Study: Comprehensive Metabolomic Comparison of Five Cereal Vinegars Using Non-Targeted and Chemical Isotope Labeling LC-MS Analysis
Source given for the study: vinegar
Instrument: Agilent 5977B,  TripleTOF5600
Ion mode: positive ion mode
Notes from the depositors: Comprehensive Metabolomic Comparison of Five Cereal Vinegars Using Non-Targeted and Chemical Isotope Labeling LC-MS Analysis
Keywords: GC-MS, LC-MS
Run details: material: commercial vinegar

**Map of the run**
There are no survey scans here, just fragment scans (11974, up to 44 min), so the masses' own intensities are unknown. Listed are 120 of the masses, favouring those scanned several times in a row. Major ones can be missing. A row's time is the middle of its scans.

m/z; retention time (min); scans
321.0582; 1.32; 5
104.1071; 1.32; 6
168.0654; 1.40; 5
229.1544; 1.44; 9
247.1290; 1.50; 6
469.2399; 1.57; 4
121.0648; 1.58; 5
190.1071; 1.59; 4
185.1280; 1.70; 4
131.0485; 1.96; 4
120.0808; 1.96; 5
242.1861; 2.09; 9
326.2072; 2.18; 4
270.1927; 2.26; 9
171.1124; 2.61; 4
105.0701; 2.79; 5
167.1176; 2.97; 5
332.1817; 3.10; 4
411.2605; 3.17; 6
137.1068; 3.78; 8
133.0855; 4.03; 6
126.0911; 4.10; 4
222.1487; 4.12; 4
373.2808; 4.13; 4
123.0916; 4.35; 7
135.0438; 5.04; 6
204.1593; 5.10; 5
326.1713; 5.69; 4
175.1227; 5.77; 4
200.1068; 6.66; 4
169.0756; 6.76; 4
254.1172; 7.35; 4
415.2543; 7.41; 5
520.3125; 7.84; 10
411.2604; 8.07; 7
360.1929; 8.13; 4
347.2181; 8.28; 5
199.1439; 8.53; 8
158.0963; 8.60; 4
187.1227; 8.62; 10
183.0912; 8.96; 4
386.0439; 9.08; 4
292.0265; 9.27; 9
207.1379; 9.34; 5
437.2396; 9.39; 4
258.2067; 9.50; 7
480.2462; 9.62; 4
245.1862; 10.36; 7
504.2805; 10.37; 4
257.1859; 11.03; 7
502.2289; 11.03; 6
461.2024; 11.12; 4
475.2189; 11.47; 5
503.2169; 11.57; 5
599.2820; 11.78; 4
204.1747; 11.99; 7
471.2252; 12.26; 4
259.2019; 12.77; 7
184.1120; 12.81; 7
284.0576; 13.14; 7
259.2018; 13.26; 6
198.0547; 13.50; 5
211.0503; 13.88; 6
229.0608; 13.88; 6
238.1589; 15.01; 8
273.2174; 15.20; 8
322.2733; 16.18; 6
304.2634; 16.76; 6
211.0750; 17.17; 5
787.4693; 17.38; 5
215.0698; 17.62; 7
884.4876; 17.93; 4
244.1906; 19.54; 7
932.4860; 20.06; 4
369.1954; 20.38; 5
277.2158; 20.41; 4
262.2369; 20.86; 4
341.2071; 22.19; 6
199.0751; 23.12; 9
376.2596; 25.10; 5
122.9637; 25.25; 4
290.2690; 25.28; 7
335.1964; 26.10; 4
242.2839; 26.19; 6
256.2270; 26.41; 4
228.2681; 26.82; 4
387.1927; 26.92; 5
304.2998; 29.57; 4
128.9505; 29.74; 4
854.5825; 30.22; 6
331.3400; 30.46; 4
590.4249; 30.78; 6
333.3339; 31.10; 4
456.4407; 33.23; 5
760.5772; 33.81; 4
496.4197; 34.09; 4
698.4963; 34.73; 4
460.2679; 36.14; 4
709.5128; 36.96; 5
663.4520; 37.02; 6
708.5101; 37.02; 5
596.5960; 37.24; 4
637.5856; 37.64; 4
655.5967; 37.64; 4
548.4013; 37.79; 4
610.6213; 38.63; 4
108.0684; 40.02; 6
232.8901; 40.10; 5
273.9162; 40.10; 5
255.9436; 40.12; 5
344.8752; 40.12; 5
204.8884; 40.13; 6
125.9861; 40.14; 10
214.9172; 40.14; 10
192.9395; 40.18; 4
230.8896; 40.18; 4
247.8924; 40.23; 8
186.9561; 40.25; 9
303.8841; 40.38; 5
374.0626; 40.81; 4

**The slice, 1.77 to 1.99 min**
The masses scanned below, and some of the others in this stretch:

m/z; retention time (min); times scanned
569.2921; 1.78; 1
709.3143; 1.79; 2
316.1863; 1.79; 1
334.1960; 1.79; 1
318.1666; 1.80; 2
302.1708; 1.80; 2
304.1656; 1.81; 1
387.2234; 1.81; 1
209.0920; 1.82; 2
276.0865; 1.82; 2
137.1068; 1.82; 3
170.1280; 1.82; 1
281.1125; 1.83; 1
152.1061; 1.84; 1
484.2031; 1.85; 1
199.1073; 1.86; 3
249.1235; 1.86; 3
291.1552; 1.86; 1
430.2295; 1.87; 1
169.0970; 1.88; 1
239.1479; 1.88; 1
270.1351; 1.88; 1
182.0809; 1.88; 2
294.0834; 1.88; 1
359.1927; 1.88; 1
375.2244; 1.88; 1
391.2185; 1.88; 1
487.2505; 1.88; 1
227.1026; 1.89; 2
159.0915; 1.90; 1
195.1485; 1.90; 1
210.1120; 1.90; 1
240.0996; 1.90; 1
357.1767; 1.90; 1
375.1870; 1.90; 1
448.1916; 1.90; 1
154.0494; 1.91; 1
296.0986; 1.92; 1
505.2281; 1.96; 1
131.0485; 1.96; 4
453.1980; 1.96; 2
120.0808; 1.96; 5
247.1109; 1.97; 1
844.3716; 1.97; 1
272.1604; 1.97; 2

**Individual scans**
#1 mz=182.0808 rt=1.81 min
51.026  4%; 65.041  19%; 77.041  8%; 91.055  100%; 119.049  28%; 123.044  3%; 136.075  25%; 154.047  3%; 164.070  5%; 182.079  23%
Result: [M+H]+ of Tyrosine (C9H11NO3); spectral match. NC(Cc1ccc(O)cc1)C(=O)O. (Carboxylic acids and derivatives).
Peak assignments: m/z 91.055 C7H7+ benzyl/tropylium; m/z 119.049 C8H7O+ (loss of CH5NO2); m/z 123.044 C7H7O2+ (loss of C2H5NO); m/z 136.075 C8H10NO+ tyrosine immonium; m/z 182.079 C9H12NO3+ precursor

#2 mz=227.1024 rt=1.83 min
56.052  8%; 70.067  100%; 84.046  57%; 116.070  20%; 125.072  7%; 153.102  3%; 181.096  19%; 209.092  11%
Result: Composition C10H15N2O4+; not identified further.

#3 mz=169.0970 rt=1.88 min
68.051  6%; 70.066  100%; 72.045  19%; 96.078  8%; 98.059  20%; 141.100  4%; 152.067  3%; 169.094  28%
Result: Tentative composition C8H13N2O2+. This spectrum alone may not be enough to confirm it. (p = 0.58).
Peak assignments: m/z 70.066 C4H8N+ (loss of C4H5NO2); m/z 72.045 C3H6NO+ (loss of C5H7NO)
Ranked candidates for C8H12N2O2 [M+H]+: Cyclo(-Ala-Pro), CC1N=C(O)C2CCCN2C1=O (19%); CN1CC(=O)N2CCCC2C1=O (3%); something else (78%)

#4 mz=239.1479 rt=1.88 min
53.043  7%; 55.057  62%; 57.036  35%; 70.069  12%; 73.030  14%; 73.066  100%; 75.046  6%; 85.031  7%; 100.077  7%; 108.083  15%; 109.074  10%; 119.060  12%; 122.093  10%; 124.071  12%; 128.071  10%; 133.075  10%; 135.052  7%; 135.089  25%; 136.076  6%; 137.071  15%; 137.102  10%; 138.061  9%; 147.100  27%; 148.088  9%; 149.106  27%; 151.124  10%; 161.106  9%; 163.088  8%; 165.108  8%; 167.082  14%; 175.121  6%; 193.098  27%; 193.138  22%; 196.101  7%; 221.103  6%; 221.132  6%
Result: Not annotated.

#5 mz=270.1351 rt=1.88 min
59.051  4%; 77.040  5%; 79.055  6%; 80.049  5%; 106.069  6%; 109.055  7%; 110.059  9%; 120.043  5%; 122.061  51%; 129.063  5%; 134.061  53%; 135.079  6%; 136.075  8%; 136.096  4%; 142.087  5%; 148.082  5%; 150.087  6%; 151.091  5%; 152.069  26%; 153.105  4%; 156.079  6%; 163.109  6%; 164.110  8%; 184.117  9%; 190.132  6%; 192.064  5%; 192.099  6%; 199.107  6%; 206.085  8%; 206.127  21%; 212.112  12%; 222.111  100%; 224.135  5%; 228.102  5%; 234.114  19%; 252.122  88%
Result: Candidate ion formulas, none certain: C13H20NO5+, score 0.66. If right, neutral C13H19NO5, [M+H]+. Assuming C13H20NO5+: fragments: 252.122 C13H18NO4+, 234.114 C13H16NO3+, 222.111 C12H16NO3+, 142.087 C7H12NO2+, 136.075 C8H10NO+, 134.061 C8H8NO+, 122.061 C7H8NO+, 110.059 C6H8NO+, 80.049 C5H6N+, 79.055 C6H7+. Precursor loses 2 H2O to 234.114.

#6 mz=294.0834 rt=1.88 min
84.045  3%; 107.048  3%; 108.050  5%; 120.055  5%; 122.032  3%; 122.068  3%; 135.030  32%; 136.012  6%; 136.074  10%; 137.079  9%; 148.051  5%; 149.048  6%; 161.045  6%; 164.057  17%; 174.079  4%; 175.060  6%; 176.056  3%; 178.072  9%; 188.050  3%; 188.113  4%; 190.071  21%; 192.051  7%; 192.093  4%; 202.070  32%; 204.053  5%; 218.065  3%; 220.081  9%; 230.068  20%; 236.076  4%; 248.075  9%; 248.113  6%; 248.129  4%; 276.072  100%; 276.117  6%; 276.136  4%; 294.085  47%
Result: Precursor loses CH2O2 + H2O to 230.068.

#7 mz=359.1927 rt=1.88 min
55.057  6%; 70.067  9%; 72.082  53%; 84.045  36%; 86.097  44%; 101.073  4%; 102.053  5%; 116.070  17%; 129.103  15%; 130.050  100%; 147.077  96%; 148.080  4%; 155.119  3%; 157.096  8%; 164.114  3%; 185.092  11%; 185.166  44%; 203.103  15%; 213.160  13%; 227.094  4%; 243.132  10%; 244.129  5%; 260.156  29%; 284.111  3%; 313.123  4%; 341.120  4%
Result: Tentative composition C15H27N4O6+. (p = 0.50).
Peak assignments: m/z 84.045 C4H6NO+; m/z 86.097 C5H12N+; m/z 116.070 C5H10NO2+; m/z 129.103 C6H13N2O+; m/z 130.050 C5H8NO3+; m/z 147.077 C5H11N2O3+; m/z 157.096 C7H13N2O2+; m/z 185.092 C8H13N2O3+; m/z 185.166 C10H21N2O+; m/z 203.103 C8H15N2O4+; m/z 213.160 C11H21N2O2+; m/z 244.129 C10H18N3O4+

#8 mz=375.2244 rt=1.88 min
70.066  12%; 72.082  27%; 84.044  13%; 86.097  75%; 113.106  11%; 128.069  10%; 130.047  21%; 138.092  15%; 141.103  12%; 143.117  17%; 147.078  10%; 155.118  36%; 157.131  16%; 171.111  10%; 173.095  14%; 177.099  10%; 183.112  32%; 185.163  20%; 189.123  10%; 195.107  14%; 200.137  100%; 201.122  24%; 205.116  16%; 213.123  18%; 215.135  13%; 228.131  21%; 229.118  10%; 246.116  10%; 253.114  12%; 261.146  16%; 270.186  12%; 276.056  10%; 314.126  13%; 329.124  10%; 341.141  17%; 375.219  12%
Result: Fragments with one fitting formula: 141.103 C7H13N2O+, 86.097 C5H12N+, 84.044 C4H6NO+, 72.082 C4H10N+, 70.066 C4H8N+. Possible markers: 86.097 (leucine or isoleucine immonium).

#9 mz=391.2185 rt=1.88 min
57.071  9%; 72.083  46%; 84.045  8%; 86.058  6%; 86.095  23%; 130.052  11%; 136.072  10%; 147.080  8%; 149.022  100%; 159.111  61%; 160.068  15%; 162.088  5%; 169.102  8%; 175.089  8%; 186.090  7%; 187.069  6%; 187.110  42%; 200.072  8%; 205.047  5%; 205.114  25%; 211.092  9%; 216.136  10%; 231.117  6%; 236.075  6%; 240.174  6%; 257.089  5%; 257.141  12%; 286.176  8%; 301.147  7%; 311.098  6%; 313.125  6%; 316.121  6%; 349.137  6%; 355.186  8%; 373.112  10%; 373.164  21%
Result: Tentative composition C16H31N4O7+.

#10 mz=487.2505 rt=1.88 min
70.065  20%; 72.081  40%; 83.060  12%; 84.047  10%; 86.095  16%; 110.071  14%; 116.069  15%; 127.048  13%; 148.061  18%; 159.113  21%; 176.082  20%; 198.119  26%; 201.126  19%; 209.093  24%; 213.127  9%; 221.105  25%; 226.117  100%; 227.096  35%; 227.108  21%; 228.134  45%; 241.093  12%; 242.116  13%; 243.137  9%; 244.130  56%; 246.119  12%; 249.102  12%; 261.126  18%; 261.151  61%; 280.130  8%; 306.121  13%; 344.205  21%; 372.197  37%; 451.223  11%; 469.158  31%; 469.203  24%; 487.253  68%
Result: Possibly a dimer of the ion at 244.130. Fragments with one fitting formula: 83.060 C4H7N2+, 72.081 C4H10N+, 70.065 C4H8N+. Possible markers: 70.065 (proline immonium).

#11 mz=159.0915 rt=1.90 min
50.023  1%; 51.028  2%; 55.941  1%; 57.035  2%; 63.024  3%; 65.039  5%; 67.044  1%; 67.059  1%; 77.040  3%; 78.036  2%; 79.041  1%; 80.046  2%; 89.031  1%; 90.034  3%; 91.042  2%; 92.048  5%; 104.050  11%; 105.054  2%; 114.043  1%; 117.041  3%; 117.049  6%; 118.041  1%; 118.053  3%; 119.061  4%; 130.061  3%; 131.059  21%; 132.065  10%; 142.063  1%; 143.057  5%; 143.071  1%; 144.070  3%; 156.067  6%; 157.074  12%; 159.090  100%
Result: Fragments with one fitting formula: 104.050 C7H6N+, 90.034 C6H4N+, 77.040 C6H5+, 65.039 C5H5+, 63.024 C5H3+.

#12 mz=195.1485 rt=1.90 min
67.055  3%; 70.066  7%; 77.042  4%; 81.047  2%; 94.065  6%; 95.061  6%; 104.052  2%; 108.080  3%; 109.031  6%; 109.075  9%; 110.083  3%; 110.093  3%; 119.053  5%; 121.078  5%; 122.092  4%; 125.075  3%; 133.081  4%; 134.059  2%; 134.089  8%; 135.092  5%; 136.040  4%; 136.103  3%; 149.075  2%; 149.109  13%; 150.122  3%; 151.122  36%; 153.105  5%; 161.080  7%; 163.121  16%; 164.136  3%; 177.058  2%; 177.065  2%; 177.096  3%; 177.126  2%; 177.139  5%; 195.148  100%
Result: Precursor loses H2O to 177.139. Fragments with one fitting formula: 108.080 C7H10N+, 95.061 C5H7N2+, 94.065 C6H8N+, 70.066 C4H8N+, 67.055 C5H7+. Possible markers: 70.066 (proline immonium).

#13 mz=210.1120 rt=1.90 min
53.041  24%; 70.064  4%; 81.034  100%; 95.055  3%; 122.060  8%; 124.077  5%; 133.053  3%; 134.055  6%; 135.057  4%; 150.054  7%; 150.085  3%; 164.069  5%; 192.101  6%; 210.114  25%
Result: Composition C11H16NO3+; not identified further. (p = 0.99).
Peak assignments: m/z 70.064 C4H8N+; m/z 81.034 C5H5O+; m/z 122.060 C7H8NO+ (loss of C4H8O2); m/z 150.054 C8H8NO2+ (loss of C3H8O); m/z 192.101 C11H14NO2+ (loss of H2O); m/z 210.114 C11H16NO3+ precursor

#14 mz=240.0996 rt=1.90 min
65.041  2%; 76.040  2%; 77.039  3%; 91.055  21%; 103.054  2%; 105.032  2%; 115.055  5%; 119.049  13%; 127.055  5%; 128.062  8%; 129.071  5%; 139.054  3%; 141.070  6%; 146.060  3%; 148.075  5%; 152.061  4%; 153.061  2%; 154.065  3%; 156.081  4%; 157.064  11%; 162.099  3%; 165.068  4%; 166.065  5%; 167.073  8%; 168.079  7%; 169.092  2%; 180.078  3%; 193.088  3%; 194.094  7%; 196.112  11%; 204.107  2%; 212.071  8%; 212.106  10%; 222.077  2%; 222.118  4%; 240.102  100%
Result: Candidate ion formulas, none certain: C8H19NO5P+, score 0.19. Precursor loses CO to 212.106, CH2O2 to 194.094, C2H4O2 to 180.078, C2H5NO2 to 165.068. Fragments with one fitting formula: 156.081 C11H10N+, 141.070 C11H9+, 129.071 C10H9+, 127.055 C10H7+, 115.055 C9H7+, 103.054 C8H7+, 91.055 C7H7+, 77.039 C6H5+, 76.040 C2H6NO2+. Possible markers: 91.055 (benzyl or tropylium).

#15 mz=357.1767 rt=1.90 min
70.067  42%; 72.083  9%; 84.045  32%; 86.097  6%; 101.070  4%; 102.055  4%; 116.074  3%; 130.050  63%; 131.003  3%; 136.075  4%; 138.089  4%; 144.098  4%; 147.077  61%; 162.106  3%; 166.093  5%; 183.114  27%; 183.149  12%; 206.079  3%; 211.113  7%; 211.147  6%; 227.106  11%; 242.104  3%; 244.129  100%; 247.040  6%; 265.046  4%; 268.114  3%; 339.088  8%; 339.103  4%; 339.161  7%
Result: Likely formula C15H24N4O6 ([M+H]+, ion C15H25N4O6+). (p = 0.98).
Peak assignments: m/z 84.045 C4H6NO+; m/z 86.097 C5H12N+; m/z 102.055 C4H8NO2+; m/z 130.050 C5H8NO3+; m/z 147.077 C5H11N2O3+; m/z 183.114 C9H15N2O2+; m/z 183.149 C10H19N2O+; m/z 227.106 C13H13N3O+•; m/z 244.129 C10H18N3O4+

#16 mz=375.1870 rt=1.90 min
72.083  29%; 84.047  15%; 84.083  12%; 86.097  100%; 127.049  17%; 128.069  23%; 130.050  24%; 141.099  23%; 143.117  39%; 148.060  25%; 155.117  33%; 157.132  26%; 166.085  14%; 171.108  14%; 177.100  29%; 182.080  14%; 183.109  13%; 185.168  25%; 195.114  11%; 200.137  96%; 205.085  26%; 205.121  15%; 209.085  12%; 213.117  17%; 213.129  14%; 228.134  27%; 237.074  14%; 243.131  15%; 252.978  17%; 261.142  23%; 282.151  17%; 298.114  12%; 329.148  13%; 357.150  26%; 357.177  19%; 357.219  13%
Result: Tentative composition C15H27N4O7+. (p = 0.57).
Peak assignments: m/z 86.097 C5H12N+; m/z 130.050 C5H8NO3+; m/z 143.117 C7H15N2O+; m/z 148.060 C5H10NO4+; m/z 155.117 C8H15N2O+; m/z 166.085 C7H10N4O+•; m/z 183.109 C4H15N4O4+; m/z 195.114 C10H15N2O2+; m/z 205.121 C11H15N3O+•; m/z 209.085 C14H11NO+•; m/z 228.134 C10H18N3O3+; m/z 243.131 C6H19N4O6+; m/z 298.114 C13H18N2O6+•; m/z 357.177 C15H25N4O6+ (loss of H2O)

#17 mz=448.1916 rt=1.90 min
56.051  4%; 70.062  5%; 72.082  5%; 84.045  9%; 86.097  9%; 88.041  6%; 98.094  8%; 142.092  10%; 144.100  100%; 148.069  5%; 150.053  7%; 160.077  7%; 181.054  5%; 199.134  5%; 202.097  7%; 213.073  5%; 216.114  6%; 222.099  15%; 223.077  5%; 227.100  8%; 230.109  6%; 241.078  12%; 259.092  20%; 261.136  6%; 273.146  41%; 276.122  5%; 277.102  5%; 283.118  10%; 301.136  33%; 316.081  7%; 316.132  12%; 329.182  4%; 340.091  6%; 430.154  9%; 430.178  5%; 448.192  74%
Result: Fragments with one fitting formula: 86.097 C5H12N+, 84.045 C4H6NO+.

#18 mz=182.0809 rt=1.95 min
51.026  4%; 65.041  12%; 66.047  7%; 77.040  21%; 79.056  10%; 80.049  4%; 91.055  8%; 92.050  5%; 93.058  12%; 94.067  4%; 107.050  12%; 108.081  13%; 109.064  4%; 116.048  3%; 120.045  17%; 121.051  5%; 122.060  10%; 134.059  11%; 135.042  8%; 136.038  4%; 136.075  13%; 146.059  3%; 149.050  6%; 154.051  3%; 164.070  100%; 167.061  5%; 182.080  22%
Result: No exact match. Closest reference: 2-(4-Hydroxy-3-morpholinyl)-2-cyclohexen-1-one, O=C1CCC=CC1C1COCCN1O ([M+H]+ 198.1125), shifted by -16.0313 (-CH4). Likely C9H11NO3, observed as [M+H]+. The link is tentative.
Peak assignments: m/z 77.040 C6H5+; m/z 80.049 C5H6N+; m/z 91.055 C7H7+ (loss of C2H5NO3); m/z 92.050 C6H6N+ (loss of C3H6O3); m/z 93.058 C6H7N+•; m/z 107.050 C7H7O+ (loss of C2H5NO2); m/z 108.081 C7H10N+ (loss of C2H2O3); m/z 122.060 C7H8NO+ (loss of C2H4O2); m/z 134.059 C8H8NO+ (loss of CH4O2); m/z 136.075 C8H10NO+ (loss of CH2O2); m/z 164.070 C9H10NO2+ (loss of H2O); m/z 182.080 C9H12NO3+ precursor

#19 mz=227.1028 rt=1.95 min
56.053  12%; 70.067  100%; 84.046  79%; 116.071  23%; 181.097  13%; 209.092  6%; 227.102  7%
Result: Composition C10H15N2O4+; not identified further. Another ion of the same compound would help confirm this.

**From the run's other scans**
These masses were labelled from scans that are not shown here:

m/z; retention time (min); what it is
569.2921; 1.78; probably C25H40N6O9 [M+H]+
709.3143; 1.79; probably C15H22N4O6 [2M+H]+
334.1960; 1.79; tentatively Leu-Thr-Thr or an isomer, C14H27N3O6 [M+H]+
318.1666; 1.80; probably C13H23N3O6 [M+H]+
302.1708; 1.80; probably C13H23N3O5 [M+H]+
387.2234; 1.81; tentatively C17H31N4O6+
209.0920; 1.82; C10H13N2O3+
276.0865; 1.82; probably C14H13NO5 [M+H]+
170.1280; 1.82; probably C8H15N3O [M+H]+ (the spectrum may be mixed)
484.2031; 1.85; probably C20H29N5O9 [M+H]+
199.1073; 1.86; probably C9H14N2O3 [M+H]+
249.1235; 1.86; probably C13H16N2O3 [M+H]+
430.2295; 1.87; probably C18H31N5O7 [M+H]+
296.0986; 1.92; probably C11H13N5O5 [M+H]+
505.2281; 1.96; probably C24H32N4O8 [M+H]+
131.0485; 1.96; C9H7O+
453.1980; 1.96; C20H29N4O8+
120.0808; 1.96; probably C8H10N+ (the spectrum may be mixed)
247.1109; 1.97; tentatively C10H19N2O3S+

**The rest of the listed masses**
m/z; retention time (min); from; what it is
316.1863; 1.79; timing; probably [M+H-H2O]+ of the molecule that gives 334.1960 (tentatively Leu-Thr-Thr or an isomer)
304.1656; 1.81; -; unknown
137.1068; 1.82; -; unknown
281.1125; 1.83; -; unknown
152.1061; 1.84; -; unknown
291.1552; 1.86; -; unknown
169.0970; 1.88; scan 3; tentatively C8H13N2O2+
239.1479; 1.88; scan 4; unknown
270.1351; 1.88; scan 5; unknown
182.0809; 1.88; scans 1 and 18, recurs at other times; putatively Tyrosine, C9H11NO3 [M+H]+ (perhaps background, or a peak's tail)
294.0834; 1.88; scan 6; unknown
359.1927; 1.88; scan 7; tentatively C15H27N4O6+
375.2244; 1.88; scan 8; unknown
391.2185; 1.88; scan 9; tentatively C16H31N4O7+
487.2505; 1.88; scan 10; unknown
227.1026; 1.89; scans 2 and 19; probably C10H15N2O4+
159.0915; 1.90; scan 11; unknown
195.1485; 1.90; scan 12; unknown
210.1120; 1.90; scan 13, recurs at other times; C11H16NO3+ (perhaps background, or a peak's tail)
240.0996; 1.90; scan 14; unknown
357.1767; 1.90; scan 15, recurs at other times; probably C15H24N4O6 [M+H]+ (perhaps background, or a peak's tail)
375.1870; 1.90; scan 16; tentatively C15H27N4O7+
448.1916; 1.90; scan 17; unknown
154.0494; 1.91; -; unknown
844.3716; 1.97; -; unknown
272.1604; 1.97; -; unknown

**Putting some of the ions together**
- At 1.79 min, 2 masses probably come from one molecule, tentatively Leu-Thr-Thr or an isomer (C14H27N3O6): 334.1960 [M+H]+ and 316.1863 [M+H-H2O]+.